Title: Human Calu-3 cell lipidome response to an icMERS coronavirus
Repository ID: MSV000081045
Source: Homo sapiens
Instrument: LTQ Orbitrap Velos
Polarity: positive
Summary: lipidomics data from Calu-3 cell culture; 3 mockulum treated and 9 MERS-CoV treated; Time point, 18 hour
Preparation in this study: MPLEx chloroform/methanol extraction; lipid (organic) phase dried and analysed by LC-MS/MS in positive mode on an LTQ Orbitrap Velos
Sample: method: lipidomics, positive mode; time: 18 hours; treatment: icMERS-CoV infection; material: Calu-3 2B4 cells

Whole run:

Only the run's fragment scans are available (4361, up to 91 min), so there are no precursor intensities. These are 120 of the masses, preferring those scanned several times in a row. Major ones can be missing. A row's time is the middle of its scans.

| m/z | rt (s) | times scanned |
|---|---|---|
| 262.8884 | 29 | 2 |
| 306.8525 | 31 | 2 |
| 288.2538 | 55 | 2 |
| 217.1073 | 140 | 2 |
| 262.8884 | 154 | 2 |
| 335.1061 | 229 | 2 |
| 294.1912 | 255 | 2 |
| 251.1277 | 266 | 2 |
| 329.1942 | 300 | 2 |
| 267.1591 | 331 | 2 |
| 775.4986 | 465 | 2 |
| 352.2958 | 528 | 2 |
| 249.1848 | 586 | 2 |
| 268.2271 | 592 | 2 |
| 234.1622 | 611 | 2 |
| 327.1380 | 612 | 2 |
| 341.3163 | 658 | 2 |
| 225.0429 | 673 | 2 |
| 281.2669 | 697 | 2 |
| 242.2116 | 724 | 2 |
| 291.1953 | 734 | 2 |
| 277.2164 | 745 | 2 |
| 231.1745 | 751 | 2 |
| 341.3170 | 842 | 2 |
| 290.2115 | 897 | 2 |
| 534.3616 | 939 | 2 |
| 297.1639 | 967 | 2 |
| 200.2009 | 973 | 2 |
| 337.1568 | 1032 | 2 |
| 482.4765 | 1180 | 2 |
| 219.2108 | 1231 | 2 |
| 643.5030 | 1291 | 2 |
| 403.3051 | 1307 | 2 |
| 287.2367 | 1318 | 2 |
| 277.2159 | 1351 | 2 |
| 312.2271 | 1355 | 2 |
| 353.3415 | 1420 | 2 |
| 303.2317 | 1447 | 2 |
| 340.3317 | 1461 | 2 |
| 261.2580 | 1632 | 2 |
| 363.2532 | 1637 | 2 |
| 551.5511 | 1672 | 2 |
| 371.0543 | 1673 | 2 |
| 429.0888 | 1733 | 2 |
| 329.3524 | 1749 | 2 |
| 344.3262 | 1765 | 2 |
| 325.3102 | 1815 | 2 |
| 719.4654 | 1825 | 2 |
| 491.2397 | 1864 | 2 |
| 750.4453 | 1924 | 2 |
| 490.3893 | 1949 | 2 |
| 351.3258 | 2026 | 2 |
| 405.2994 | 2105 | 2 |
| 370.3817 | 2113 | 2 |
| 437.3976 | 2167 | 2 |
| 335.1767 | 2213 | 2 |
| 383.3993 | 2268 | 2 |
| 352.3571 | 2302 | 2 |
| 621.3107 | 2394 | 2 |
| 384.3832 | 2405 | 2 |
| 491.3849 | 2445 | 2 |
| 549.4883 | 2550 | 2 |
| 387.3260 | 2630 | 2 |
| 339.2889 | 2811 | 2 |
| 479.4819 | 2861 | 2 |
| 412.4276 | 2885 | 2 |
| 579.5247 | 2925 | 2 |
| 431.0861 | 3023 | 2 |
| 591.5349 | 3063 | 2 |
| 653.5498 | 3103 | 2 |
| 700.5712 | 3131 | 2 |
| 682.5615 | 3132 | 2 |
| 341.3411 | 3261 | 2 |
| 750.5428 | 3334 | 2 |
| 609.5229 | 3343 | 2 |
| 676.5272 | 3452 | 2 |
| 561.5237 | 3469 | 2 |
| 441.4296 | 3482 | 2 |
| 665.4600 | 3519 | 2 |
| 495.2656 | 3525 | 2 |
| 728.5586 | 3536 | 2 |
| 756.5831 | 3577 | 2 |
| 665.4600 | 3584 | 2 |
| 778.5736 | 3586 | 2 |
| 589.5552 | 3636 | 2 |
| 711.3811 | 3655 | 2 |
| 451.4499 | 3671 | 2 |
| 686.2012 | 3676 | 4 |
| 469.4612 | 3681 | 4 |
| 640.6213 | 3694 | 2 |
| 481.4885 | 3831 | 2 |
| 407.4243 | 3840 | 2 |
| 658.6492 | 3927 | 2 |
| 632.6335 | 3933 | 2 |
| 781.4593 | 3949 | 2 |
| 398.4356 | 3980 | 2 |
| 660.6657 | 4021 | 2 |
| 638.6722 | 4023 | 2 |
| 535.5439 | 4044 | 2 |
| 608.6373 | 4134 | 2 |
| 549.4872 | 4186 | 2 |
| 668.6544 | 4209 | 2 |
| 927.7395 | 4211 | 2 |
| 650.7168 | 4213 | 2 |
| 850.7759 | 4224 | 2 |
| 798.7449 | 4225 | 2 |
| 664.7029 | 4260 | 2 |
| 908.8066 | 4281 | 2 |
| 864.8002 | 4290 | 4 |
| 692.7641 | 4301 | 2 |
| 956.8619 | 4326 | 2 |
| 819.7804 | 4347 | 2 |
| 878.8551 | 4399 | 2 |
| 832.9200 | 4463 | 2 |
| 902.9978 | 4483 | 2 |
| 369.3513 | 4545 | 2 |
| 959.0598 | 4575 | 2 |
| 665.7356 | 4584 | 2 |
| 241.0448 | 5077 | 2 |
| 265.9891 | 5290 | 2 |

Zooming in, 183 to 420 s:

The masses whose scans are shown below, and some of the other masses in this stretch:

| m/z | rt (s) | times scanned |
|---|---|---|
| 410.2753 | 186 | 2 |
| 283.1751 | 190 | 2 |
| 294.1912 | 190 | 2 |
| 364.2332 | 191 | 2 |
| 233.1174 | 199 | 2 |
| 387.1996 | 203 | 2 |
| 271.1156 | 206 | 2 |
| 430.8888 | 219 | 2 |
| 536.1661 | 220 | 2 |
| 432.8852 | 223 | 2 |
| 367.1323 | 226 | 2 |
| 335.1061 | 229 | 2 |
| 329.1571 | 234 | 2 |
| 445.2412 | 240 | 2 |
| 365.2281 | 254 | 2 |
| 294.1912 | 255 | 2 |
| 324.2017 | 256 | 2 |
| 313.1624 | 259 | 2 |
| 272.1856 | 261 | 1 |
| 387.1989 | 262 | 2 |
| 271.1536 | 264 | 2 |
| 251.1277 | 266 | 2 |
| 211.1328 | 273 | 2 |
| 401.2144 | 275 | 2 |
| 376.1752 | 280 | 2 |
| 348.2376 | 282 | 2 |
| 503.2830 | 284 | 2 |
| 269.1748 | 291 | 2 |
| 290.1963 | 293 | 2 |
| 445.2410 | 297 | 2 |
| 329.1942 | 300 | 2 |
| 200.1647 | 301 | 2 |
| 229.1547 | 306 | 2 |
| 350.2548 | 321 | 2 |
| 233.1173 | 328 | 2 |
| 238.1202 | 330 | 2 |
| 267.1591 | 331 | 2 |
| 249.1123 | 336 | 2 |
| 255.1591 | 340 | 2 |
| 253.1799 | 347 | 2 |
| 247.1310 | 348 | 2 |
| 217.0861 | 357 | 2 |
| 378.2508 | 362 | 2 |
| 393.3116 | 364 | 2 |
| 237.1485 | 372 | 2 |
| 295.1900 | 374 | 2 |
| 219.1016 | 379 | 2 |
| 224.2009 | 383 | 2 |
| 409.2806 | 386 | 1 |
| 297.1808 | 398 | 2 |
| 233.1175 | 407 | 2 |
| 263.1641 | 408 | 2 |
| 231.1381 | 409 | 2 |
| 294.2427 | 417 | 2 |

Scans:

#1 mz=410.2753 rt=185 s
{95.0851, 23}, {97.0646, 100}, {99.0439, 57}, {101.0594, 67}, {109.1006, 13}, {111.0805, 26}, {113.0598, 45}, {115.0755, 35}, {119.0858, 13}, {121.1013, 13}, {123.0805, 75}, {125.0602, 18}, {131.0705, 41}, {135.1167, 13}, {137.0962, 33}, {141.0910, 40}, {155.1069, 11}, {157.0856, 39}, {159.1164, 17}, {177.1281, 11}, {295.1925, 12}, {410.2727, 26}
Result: Ion C19H40NO8+, likely [M+NH4]+ of C19H36O8; structure open. Confidence 0.89.
Peaks:
- m/z 95.0851 C7H11+
- m/z 97.0646 C6H9O+
- m/z 99.0439 C5H7O2+
- m/z 101.0594 C5H9O2+
- m/z 109.1006 C8H13+
- m/z 111.0805 C7H11O+
- m/z 113.0598 C6H9O2+
- m/z 115.0755 C6H11O2+
- m/z 119.0858 C9H11+
- m/z 121.1013 C9H13+
- m/z 123.0805 C8H11O+
- m/z 125.0602 C7H9O2+
- m/z 131.0705 C6H11O3+
- m/z 135.1167 C10H15+
- m/z 137.0962 C9H13O+
- m/z 141.0910 C8H13O2+
- m/z 155.1069 C9H15O2+
- m/z 157.0856 C8H13O3+
- m/z 159.1164 C12H15+
- m/z 177.1281 C12H17O+
- m/z 410.2727 C19H40NO8+ (precursor)

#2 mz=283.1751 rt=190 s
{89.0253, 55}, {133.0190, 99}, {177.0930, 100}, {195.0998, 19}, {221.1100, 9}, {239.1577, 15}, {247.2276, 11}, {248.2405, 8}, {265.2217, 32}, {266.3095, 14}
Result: Composition C12H27O7+; not identified further. This scan alone may not settle the call. Some main peaks are unassigned, so the spectrum may be mixed.

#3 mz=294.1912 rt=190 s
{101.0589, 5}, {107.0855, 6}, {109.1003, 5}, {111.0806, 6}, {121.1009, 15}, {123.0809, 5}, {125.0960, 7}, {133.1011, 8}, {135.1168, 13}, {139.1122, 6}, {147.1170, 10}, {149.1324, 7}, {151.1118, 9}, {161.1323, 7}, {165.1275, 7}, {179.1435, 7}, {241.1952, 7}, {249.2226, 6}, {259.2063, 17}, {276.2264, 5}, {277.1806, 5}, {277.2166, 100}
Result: Ion formula probably C13H28NO6+. This scan alone may not settle the call. Some main peaks are unassigned, so the spectrum may be mixed.

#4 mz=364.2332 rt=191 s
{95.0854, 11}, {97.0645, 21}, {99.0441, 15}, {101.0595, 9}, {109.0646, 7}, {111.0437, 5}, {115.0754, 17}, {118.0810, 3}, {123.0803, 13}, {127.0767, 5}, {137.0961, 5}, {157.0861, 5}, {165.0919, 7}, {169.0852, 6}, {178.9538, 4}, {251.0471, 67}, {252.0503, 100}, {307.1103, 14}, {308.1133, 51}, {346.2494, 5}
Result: Ion formula probably C17H34NO7+. Some main peaks are unassigned, so the spectrum may be mixed.

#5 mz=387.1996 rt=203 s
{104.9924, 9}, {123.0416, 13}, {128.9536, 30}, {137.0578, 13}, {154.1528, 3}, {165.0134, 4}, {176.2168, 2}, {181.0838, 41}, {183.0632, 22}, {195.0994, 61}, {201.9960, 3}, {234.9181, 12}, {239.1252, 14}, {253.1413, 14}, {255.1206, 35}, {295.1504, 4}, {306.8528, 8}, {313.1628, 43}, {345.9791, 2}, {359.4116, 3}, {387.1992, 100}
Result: Ion C17H32NaO8+, likely [M+Na]+ of C17H32O8; structure open. This scan alone may not settle the call. Confidence 0.77.
Peaks:
- m/z 123.0416 C5H8NaO2+
- m/z 137.0578 C6H10NaO2+
- m/z 181.0838 C8H14NaO3+
- m/z 183.0632 C7H12NaO4+
- m/z 195.0994 C9H16NaO3+ loss of C8H16O5
- m/z 239.1252 C11H20NaO4+ loss of C6H12O4
- m/z 253.1413 C12H22NaO4+ loss of C5H10O4
- m/z 255.1206 C11H20NaO5+ loss of C6H12O3
- m/z 313.1628 C14H26NaO6+ loss of C3H6O2
- m/z 387.1992 C17H32NaO8+ (precursor)

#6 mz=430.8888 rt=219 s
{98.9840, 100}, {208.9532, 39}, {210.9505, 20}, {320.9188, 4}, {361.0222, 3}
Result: Likely inorganic or metal-containing ion. Confidence 0.80.

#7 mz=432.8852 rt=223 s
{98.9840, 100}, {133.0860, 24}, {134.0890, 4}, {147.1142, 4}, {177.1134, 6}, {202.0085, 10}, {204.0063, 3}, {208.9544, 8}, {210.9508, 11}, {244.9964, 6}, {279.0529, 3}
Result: Likely inorganic or metal-containing ion. This scan alone may not settle the call. Confidence 0.78.

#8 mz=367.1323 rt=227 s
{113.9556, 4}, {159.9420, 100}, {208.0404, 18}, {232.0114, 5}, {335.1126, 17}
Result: Composition C17H23N2O5S+; not identified further. This scan alone may not settle the call. Some main peaks are unassigned, so the spectrum may be mixed.

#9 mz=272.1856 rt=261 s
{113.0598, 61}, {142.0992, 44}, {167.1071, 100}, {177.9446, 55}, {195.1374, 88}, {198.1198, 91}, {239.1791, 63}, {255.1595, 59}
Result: Composition C14H26NO4+; not identified further. Confidence 0.95.
Peaks:
- m/z 113.0598 C6H9O2+ loss of C8H17NO2
- m/z 167.1071 C10H15O2+ loss of C4H11NO2
- m/z 195.1374 C12H19O2+ loss of C2H7NO2
- m/z 255.1595 C14H23O4+ loss of NH3

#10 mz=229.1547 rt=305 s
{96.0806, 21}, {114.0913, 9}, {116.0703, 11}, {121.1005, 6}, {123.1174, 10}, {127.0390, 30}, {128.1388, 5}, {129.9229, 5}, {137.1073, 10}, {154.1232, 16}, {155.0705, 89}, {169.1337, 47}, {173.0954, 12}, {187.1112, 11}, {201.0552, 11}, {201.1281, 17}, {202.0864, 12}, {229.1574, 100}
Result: Composition C11H21N2O3+; not identified further. This scan alone may not settle the call. Confidence 0.91.
Peaks:
- m/z 96.0806 C6H10N+ loss of C5H11NO3
- m/z 114.0913 C6H12NO+ loss of C5H9NO2
- m/z 116.0703 C5H10NO2+ loss of C6H11NO
- m/z 121.1005 C9H13+ loss of C2H8N2O3
- m/z 123.1174 C9H15+ loss of C2H6N2O3
- m/z 127.0390 C6H7O3+ loss of C5H14N2
- m/z 137.1073 C8H13N2+ loss of C3H8O3
- m/z 154.1232 C9H16NO+ loss of C2H5NO2
- m/z 155.0705 C8H11O3+ loss of C3H10N2
- m/z 169.1337 C9H17N2O+ loss of C2H4O2
- m/z 229.1574 C11H21N2O3+ (precursor)

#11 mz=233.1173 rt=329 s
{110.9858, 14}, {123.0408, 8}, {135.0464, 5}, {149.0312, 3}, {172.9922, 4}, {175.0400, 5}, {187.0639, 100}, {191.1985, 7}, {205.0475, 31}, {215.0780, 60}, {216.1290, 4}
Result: Composition C14H17O3+; not identified further. This scan alone may not settle the call. Some main peaks are unassigned, so the spectrum may be mixed.

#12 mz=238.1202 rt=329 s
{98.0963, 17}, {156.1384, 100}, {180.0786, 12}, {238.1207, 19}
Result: Ranked ion formulas (unconfirmed): C9H21NO4P+ 0.67. If C9H21NO4P+: peaks explained: 180.0786 C6H15NO3P+, 156.1384 C9H18NO+, 98.0963 C6H12N+.

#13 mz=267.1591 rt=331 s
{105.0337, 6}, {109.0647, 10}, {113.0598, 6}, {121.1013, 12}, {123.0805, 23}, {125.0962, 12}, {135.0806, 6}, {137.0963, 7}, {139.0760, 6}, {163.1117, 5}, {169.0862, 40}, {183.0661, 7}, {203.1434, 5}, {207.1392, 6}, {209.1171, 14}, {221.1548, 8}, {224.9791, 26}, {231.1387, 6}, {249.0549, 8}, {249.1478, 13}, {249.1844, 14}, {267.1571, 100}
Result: Mass differences fit H2O to 249.1478, CH2O2 to 221.1548, C2H4O2 to 207.1392, C6H10O4 to 121.1013. Small ions: 163.1117 C11H15O+, 139.0760 C8H11O2+, 137.0963 C9H13O+, 135.0806 C9H11O+, 125.0962 C8H13O+, 123.0805 C8H11O+, 121.1013 C9H13+, 113.0598 C6H9O2+, 109.0647 C7H9O+.

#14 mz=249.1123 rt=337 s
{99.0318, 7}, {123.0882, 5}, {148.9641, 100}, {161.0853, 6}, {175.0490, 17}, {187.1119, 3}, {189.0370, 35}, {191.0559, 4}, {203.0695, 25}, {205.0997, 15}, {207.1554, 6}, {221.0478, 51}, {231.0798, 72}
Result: Composition C14H17O4+; not identified further. This scan alone may not settle the call. Some main peaks are unassigned, so the spectrum may be mixed.

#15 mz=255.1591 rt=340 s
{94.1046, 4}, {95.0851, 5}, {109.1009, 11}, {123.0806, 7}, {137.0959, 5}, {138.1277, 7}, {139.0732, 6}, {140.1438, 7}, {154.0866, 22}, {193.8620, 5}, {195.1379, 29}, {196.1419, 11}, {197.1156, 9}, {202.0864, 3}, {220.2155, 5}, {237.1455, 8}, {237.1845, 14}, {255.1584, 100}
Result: Ion formula probably C14H23O4+. This scan alone may not settle the call.

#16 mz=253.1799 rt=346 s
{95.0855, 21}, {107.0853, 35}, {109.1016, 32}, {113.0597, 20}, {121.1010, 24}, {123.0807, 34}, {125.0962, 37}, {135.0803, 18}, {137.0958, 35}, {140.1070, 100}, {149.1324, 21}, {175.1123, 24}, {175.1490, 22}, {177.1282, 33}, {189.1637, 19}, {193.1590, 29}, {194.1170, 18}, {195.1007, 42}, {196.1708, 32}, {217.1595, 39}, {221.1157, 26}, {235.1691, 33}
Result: Mass differences fit H2O to 235.1691, 2 H2O to 217.1595, C2H4O2 to 193.1590, CH2O2 + H2O to 189.1637. Small ions: 149.1324 C11H17+, 135.0803 C9H11O+, 125.0962 C8H13O+, 123.0807 C8H11O+, 121.1010 C9H13+, 113.0597 C6H9O2+, 109.1016 C8H13+, 107.0853 C8H11+, 95.0855 C7H11+.

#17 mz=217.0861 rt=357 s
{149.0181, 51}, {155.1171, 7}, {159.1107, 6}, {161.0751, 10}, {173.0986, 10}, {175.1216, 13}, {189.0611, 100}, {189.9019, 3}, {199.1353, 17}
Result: Ion formula probably C13H13O3+. This scan alone may not settle the call. Some main peaks are unassigned, so the spectrum may be mixed.

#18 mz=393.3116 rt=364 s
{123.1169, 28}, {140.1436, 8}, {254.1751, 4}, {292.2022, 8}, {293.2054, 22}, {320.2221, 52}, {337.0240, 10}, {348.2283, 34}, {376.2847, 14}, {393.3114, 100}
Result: Ion formula probably C23H41N2O3+. This scan alone may not settle the call. Confidence 0.79.
Peaks:
- m/z 123.1169 C9H15+
- m/z 140.1436 C9H18N+
- m/z 254.1751 C14H24NO3+ loss of C9H17N
- m/z 320.2221 C19H30NO3+ loss of C4H11N
- m/z 376.2847 C23H38NO3+ loss of NH3
- m/z 393.3114 C23H41N2O3+ (precursor)

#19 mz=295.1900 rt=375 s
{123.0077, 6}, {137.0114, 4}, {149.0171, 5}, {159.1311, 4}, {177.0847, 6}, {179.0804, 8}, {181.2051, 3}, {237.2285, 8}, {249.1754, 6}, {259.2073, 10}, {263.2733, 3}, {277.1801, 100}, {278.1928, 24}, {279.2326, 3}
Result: Ion formula probably C17H27O4+. Confidence 0.88.
Peaks:
- m/z 277.1801 C17H25O3+ loss of H2O

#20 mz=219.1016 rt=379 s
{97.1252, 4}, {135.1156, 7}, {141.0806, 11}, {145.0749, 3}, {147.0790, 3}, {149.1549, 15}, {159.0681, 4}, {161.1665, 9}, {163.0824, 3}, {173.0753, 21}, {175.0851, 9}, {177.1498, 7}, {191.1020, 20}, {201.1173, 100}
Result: Composition C13H15O3+; not identified further. This scan alone may not settle the call. Some main peaks are unassigned, so the spectrum may be mixed.

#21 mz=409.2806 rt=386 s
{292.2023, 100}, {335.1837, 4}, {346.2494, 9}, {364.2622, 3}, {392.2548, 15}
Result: Ion formula probably C21H37N4O4+. Confidence 0.69.
Peaks:
- m/z 292.2023 C16H26N3O2+ loss of C5H11NO2
- m/z 346.2494 C20H32N3O2+ loss of CH5NO2
- m/z 392.2548 C21H34N3O4+ loss of NH3

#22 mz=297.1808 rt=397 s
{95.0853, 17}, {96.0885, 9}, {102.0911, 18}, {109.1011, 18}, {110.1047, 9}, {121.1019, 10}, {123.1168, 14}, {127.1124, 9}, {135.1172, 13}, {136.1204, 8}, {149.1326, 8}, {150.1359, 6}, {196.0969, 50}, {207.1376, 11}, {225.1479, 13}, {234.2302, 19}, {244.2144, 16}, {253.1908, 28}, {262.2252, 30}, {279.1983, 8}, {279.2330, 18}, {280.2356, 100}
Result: Composition C15H25N2O4+; not identified further. This scan alone may not settle the call. Confidence 0.95.
Peaks:
- m/z 95.0853 C7H11+
- m/z 102.0911 C5H12NO+ loss of C10H13NO3
- m/z 109.1011 C8H13+ loss of C7H12N2O4
- m/z 121.1019 C9H13+ loss of C6H12N2O4
- m/z 123.1168 C9H15+ loss of C6H10N2O4
- m/z 127.1124 C8H15O+ loss of C7H10N2O3
- m/z 135.1172 C10H15+ loss of C5H10N2O4
- m/z 149.1326 C11H17+ loss of C4H8N2O4
- m/z 196.0969 C10H14NO3+ loss of C5H11NO
- m/z 207.1376 C13H19O2+ loss of C2H6N2O2
- m/z 225.1479 C13H21O3+ loss of C2H4N2O
- m/z 253.1908 C14H25N2O2+ loss of CO2

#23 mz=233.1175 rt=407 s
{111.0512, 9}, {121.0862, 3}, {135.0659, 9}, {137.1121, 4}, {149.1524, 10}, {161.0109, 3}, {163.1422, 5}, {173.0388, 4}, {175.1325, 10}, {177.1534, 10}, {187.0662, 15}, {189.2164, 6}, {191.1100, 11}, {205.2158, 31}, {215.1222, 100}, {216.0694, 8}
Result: Composition C14H17O3+; not identified further. This scan alone may not settle the call. Some main peaks are unassigned, so the spectrum may be mixed.

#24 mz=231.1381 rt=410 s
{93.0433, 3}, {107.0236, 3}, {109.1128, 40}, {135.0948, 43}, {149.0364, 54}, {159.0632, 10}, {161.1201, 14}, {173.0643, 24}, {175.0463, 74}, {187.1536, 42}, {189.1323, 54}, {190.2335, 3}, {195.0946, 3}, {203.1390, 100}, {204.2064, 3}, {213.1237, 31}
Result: Composition C15H19O2+; not identified further. This scan alone may not settle the call. Some main peaks are unassigned, so the spectrum may be mixed.

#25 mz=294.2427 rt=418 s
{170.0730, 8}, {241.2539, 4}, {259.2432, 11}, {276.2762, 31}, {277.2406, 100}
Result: Composition C18H32NO2+; not identified further. This scan alone may not settle the call. Confidence 0.97.
Peaks:
- m/z 277.2406 C18H31NO+•

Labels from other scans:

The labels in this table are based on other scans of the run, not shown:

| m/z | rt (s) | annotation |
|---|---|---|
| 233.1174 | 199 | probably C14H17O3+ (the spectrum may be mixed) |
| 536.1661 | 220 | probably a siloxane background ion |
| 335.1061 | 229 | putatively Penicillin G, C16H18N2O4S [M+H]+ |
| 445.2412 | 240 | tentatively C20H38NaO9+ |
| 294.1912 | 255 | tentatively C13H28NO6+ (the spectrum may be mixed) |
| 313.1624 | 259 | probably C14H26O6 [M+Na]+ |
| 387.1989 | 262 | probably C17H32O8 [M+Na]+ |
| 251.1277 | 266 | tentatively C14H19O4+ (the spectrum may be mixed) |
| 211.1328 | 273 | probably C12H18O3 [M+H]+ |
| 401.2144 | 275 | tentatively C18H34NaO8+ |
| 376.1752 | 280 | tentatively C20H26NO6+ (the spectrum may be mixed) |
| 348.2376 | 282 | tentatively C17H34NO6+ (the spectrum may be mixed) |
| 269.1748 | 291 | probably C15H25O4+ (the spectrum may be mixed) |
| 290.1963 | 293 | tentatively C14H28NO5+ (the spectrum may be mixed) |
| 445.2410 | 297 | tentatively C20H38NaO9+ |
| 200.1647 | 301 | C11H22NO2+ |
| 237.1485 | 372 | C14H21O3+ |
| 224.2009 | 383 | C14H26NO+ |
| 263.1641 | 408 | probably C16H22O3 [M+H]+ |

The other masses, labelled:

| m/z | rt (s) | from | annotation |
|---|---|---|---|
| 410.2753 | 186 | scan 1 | probably C19H36O8 [M+NH4]+ |
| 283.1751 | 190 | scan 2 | probably C12H27O7+ (the spectrum may be mixed) |
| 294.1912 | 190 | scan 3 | tentatively C13H28NO6+ (the spectrum may be mixed) |
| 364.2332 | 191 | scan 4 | tentatively C17H34NO7+ (the spectrum may be mixed) |
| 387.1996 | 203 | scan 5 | probably C17H32O8 [M+Na]+ |
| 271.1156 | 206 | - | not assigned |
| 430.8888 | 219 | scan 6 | probably an inorganic or metal-containing ion |
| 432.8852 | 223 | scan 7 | probably an inorganic or metal-containing ion |
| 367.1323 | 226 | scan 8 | probably C17H23N2O5S+ (the spectrum may be mixed) |
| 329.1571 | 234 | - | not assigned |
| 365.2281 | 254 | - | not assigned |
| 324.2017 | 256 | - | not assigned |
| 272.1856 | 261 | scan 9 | C14H26NO4+ |
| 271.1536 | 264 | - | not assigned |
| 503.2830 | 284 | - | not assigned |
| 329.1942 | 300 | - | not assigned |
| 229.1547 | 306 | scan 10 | probably C11H21N2O3+ |
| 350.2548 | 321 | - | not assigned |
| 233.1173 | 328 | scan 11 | probably C14H17O3+ (the spectrum may be mixed) |
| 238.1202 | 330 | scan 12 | not assigned |
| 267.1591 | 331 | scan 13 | not assigned |
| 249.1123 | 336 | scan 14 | probably C14H17O4+ (the spectrum may be mixed) |
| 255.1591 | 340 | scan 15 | tentatively C14H23O4+ |
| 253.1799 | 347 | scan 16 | not assigned |
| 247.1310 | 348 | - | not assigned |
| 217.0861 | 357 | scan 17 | tentatively C13H13O3+ (the spectrum may be mixed) |
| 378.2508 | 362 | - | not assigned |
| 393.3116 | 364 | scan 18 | tentatively C23H41N2O3+ |
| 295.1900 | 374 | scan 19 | tentatively C17H27O4+ |
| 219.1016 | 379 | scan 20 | probably C13H15O3+ (the spectrum may be mixed) |
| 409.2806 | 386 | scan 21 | tentatively C21H37N4O4+ |
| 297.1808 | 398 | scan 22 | probably C15H25N2O4+ |
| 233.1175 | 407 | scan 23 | probably C14H17O3+ (the spectrum may be mixed) |
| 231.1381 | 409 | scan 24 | probably C15H19O2+ (the spectrum may be mixed) |
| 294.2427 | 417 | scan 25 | probably C18H32NO2+ |